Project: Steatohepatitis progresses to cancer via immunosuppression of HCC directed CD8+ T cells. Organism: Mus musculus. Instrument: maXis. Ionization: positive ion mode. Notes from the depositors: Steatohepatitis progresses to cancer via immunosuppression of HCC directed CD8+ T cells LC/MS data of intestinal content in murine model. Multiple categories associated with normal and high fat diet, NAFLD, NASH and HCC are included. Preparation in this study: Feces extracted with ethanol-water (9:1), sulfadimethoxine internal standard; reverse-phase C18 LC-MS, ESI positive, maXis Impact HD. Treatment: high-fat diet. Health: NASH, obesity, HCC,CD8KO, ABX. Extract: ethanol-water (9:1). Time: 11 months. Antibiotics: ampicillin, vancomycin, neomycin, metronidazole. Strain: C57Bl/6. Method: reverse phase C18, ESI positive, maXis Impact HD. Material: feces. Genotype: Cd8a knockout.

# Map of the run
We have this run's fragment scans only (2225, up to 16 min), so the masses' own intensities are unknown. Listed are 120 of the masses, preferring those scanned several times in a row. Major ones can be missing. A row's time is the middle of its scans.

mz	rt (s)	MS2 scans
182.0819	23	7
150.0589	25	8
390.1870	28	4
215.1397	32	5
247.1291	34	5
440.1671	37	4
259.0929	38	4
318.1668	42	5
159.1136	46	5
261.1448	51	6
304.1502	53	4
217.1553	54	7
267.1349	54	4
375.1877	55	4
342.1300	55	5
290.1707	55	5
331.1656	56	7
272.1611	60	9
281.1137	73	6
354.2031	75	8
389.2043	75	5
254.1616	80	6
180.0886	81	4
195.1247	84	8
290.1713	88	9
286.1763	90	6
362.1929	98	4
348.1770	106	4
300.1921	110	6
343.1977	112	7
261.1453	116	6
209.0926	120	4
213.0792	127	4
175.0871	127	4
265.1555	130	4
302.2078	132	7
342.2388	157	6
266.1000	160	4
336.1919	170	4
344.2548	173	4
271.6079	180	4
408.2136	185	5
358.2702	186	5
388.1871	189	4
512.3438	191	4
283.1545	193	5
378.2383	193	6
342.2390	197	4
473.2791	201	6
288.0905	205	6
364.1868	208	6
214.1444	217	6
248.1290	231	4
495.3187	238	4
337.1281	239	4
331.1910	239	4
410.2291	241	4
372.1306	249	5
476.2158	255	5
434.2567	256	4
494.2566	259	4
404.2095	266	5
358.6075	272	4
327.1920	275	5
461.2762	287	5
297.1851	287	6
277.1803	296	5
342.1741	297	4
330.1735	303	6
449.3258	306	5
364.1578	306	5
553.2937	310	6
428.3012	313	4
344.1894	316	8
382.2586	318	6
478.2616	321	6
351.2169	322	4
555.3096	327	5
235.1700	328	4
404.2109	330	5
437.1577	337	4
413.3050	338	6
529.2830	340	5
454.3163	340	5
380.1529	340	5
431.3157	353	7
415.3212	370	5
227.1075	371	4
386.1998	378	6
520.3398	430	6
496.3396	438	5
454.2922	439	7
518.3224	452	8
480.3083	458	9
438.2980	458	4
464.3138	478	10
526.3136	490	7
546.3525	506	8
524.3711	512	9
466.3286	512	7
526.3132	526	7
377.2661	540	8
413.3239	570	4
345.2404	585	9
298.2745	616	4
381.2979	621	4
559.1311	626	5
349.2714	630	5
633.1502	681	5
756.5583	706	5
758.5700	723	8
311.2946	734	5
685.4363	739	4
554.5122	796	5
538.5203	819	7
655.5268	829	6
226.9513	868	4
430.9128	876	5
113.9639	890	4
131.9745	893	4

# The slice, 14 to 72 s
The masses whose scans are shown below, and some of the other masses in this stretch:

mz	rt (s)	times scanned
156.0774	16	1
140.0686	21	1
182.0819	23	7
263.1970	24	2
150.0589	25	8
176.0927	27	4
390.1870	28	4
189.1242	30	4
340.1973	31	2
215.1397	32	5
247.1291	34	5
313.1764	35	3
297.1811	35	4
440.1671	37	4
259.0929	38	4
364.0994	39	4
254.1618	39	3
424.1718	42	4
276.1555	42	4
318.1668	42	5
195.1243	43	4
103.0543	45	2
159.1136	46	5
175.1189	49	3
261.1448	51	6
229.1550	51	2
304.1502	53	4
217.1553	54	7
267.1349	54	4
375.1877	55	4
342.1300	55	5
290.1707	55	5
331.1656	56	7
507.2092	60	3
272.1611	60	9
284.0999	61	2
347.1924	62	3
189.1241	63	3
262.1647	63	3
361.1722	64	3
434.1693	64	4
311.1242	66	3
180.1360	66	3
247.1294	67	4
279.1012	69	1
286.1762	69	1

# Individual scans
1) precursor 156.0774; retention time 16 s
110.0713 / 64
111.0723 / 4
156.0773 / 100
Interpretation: [M+H]+ of C6H9N3O2, probably histidine, NC(Cc1c[nH]cn1)C(=O)O. Estimated probability 0.89. Class: Carboxylic acids and derivatives.
Candidates for C6H9N3O2 [M+H]+, with the chance of each: 0.89 histidine, NC(Cc1c[nH]cn1)C(=O)O | 0.11 not listed

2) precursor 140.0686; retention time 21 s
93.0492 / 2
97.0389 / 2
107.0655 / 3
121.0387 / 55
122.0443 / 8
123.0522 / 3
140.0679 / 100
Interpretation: Ion formula probably C5H11NNaO2+. Another ion of the same compound would help confirm this.

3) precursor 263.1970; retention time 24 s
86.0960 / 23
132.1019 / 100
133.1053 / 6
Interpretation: The ion is C12H27N2O4+. Estimated probability 1.00. Class: Carboxylic acids and derivatives.

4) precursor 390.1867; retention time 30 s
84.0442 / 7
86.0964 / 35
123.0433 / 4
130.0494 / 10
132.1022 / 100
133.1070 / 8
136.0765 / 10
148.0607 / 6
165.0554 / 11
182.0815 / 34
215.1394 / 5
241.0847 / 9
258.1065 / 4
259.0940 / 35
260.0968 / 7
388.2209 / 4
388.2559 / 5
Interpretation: C16H28N3O8+; most likely C16H27N3O8 as [M+H]+. No structure assigned. Estimated probability 0.96.

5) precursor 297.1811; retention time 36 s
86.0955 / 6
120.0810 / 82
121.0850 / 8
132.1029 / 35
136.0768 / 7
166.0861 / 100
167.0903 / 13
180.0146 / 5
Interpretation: The ion is C15H25N2O4+. Estimated probability 0.99. Class: Carboxylic acids and derivatives.

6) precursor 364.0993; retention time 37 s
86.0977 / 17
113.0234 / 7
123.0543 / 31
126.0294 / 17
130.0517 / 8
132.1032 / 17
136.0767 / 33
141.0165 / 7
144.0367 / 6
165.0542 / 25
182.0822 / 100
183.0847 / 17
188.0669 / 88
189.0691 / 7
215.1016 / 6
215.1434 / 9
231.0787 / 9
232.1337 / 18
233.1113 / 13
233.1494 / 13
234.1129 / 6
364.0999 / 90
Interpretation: Ion formula probably C12H18N3O10+. A better scan would help confirm this. Estimated probability 0.69.
Candidates for C12H17N3O10 [M+H]+, with the chance of each: 0.24 O=C(O)C1OC(OCCn2c([N+](=O)[O-])cnc2CO)C(O)C(O)C1O | 0.04 O=C(O)C1OC(OCc2ncc([N+](=O)[O-])n2CCO)C(O)C(O)C1O (in silico) | 0.72 not listed

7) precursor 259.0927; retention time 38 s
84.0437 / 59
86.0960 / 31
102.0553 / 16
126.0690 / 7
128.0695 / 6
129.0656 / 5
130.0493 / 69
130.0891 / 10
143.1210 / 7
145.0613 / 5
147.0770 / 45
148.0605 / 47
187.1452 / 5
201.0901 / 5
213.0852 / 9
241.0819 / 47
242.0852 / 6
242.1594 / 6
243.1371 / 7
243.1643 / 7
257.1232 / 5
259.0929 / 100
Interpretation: The ion is C10H15N2O6+. Estimated probability 1.00. Class: Carboxylic acids and derivatives.

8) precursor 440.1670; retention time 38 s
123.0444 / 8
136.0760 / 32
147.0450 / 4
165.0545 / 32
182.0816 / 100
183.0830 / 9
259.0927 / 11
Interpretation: [M+H]+ of C19H25N3O9; a weak lead is Glu-Glu-Tyr, NC(CCC(=O)O)C(=O)NC(CCC(=O)O)C(=O)NC(Cc1ccc(O)cc1)C(=O)O or something close to it. Estimated probability 0.52.
Candidates for C19H25N3O9 [M+H]+, with the chance of each: 0.41 Glu-Glu-Tyr, NC(CCC(=O)O)C(=O)NC(CCC(=O)O)C(=O)NC(Cc1ccc(O)cc1)C(=O)O | 0.03 Glu-Tyr-Glu, NC(CCC(=O)O)C(=O)NC(Cc1ccc(O)cc1)C(=O)NC(CCC(=O)O)C(=O)O | 0.56 not listed

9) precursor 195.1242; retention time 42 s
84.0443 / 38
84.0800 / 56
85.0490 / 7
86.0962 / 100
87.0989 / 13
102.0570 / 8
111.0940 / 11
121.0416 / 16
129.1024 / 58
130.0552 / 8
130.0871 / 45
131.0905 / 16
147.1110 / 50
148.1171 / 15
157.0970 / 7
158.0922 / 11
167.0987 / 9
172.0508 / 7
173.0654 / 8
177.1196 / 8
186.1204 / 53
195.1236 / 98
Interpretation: By mass alone: 86.0962 C5H12N+, 84.0800 C5H10N+. Possible markers: 86.0962 (leucine or isoleucine immonium), 84.0800 (lysine or pipecolate immonium).

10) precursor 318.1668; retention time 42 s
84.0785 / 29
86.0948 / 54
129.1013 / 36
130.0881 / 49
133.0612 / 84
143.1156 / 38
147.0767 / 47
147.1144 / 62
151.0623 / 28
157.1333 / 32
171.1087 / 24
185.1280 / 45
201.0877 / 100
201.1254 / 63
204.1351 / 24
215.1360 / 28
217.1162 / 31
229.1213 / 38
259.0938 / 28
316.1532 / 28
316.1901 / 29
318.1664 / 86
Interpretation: Ion formula probably C13H24N3O6+. The call may need more than this one scan. Estimated probability 0.60.

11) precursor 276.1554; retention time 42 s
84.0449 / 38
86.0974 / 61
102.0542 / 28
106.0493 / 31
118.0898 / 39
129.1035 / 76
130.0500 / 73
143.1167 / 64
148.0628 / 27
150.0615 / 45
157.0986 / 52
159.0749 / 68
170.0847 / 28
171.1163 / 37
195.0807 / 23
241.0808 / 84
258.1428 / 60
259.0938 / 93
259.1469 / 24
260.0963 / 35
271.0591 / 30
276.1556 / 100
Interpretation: Ion formula probably C11H22N3O5+. A better scan would help confirm this. Estimated probability 0.72.

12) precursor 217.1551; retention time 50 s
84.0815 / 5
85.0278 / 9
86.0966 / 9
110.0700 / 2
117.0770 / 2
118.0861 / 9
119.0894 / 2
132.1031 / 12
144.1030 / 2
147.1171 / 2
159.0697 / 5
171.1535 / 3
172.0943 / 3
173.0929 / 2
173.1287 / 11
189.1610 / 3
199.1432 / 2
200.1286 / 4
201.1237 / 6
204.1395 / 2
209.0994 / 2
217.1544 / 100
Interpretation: C10H21N2O3+; most likely C10H20N2O3 as [M+H]+. No structure assigned. Estimated probability 0.83. Class: Carboxylic acids and derivatives.

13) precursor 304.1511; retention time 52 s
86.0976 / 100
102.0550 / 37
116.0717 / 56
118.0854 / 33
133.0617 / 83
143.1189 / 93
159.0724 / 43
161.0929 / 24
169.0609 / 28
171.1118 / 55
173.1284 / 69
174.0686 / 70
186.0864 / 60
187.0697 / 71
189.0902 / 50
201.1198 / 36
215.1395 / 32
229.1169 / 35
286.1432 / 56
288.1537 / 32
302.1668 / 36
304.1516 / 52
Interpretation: Ion formula probably C12H22N3O6+. A better scan would help confirm this. Estimated probability 0.65.

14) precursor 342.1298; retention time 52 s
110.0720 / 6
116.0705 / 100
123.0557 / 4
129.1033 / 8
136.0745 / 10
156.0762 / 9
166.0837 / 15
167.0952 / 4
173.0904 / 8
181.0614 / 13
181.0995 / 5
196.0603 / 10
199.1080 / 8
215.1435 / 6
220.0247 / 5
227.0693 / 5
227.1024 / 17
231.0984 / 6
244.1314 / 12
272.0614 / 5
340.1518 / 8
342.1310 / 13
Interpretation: Ion formula probably C14H20N3O7+. A better scan would help confirm this. Estimated probability 0.68.

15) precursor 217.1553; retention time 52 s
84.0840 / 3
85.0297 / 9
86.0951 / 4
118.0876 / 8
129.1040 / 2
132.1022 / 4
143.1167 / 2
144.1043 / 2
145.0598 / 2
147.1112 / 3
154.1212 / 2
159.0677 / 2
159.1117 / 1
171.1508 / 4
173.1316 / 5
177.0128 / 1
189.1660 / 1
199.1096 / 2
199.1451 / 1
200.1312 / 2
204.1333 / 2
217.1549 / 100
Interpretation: Ion formula probably C10H21N2O3+. Estimated probability 0.60. Class: Carboxylic acids and derivatives.

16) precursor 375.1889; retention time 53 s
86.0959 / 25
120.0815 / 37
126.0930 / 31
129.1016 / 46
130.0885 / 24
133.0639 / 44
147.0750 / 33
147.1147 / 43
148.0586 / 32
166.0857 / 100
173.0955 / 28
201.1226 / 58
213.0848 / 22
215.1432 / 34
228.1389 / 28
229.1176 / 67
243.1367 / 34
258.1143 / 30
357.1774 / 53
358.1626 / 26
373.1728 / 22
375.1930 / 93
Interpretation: Tentative formulas, best first: C20H27N2O5+ 0.64; C18H28N2NaO5+ 0.25; C15H27N4O7+ 0.11. The first would be C20H26N2O5 as [M+H]+. Neutral losses: NH3 to 358.1626, H2O to 357.1774. By mass alone: 147.0750 C5H11N2O3+, 126.0930 C7H12NO+, 86.0959 C5H12N+. Possible markers: 86.0959 (leucine or isoleucine immonium).

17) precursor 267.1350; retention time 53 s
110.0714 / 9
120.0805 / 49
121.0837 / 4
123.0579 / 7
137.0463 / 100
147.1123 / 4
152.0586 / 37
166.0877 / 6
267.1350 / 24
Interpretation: Tentative formulas, best first: C13H19N2O4+ 0.12.

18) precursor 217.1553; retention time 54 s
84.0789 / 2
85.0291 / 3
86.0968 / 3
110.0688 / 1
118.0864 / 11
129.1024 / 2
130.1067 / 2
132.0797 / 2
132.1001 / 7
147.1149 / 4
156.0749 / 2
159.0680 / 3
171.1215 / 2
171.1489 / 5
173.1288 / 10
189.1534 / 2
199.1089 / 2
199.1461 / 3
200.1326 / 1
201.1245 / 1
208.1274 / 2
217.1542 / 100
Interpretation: C10H21N2O3+; most likely C10H20N2O3 as [M+H]+. No structure assigned. Estimated probability 0.73.

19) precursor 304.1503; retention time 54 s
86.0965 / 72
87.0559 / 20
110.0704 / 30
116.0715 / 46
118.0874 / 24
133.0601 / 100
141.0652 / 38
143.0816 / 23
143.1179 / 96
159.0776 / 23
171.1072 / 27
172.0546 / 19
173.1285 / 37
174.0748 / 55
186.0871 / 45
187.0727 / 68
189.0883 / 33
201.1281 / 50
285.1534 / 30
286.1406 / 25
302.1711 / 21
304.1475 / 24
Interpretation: C12H22N3O6+; most likely C12H21N3O6 as [M+H]+. No structure assigned. Estimated probability 0.88.

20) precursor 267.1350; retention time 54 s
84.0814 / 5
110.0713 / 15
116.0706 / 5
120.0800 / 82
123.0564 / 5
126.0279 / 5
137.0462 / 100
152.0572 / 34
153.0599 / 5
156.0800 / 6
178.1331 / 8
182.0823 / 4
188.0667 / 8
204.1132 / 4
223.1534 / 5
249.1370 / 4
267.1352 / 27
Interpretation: Tentative formulas, best first: C13H19N2O4+ 0.29.

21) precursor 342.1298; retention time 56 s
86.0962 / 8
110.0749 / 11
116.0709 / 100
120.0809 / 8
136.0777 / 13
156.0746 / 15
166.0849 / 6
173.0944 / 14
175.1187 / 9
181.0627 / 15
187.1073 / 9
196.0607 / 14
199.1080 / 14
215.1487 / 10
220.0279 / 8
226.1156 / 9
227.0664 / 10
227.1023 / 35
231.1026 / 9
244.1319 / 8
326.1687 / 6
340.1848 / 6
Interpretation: Ion formula probably C14H20N3O7+. A better scan would help confirm this. Estimated probability 0.70.

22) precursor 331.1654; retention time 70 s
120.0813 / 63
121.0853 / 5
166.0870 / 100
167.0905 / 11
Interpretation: The ion is C18H23N2O4+. Estimated probability 1.00. Class: Carboxylic acids and derivatives.

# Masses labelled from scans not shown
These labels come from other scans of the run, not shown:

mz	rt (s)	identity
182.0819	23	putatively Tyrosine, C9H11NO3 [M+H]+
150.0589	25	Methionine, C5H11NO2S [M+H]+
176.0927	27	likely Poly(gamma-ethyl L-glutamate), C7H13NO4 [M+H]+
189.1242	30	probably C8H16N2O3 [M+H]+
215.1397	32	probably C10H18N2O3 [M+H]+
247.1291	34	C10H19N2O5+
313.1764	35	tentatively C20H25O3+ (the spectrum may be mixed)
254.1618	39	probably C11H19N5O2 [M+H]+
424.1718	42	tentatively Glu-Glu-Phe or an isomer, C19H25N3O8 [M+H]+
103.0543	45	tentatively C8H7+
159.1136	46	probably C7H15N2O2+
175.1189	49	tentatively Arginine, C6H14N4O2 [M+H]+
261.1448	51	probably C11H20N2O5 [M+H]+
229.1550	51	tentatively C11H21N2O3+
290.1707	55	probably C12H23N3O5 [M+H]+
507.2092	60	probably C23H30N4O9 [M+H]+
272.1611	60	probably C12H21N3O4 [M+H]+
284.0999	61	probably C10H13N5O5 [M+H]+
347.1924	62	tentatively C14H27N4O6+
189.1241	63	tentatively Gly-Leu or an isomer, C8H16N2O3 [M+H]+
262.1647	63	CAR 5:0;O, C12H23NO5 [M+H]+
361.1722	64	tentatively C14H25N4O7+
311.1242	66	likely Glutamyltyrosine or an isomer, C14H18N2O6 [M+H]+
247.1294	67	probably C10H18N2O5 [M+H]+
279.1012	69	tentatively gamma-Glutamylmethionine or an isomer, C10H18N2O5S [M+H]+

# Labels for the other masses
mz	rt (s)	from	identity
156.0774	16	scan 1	likely histidine, C6H9N3O2 [M+H]+
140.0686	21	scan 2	tentatively C5H11NNaO2+
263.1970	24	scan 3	C12H27N2O4+
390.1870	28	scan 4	probably C16H27N3O8 [M+H]+
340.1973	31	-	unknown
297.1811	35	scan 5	C15H25N2O4+
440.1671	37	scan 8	tentatively Glu-Glu-Tyr or an isomer, C19H25N3O9 [M+H]+
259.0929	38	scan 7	C10H15N2O6+
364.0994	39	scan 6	tentatively C12H18N3O10+
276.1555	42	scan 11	tentatively C11H22N3O5+
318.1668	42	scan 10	tentatively C13H24N3O6+
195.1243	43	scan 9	unknown
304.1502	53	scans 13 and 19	probably C12H21N3O6 [M+H]+
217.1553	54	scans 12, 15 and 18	probably C10H20N2O3 [M+H]+
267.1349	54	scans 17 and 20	unknown
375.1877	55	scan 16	unknown
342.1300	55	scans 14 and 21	tentatively C14H20N3O7+
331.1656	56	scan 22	C18H23N2O4+
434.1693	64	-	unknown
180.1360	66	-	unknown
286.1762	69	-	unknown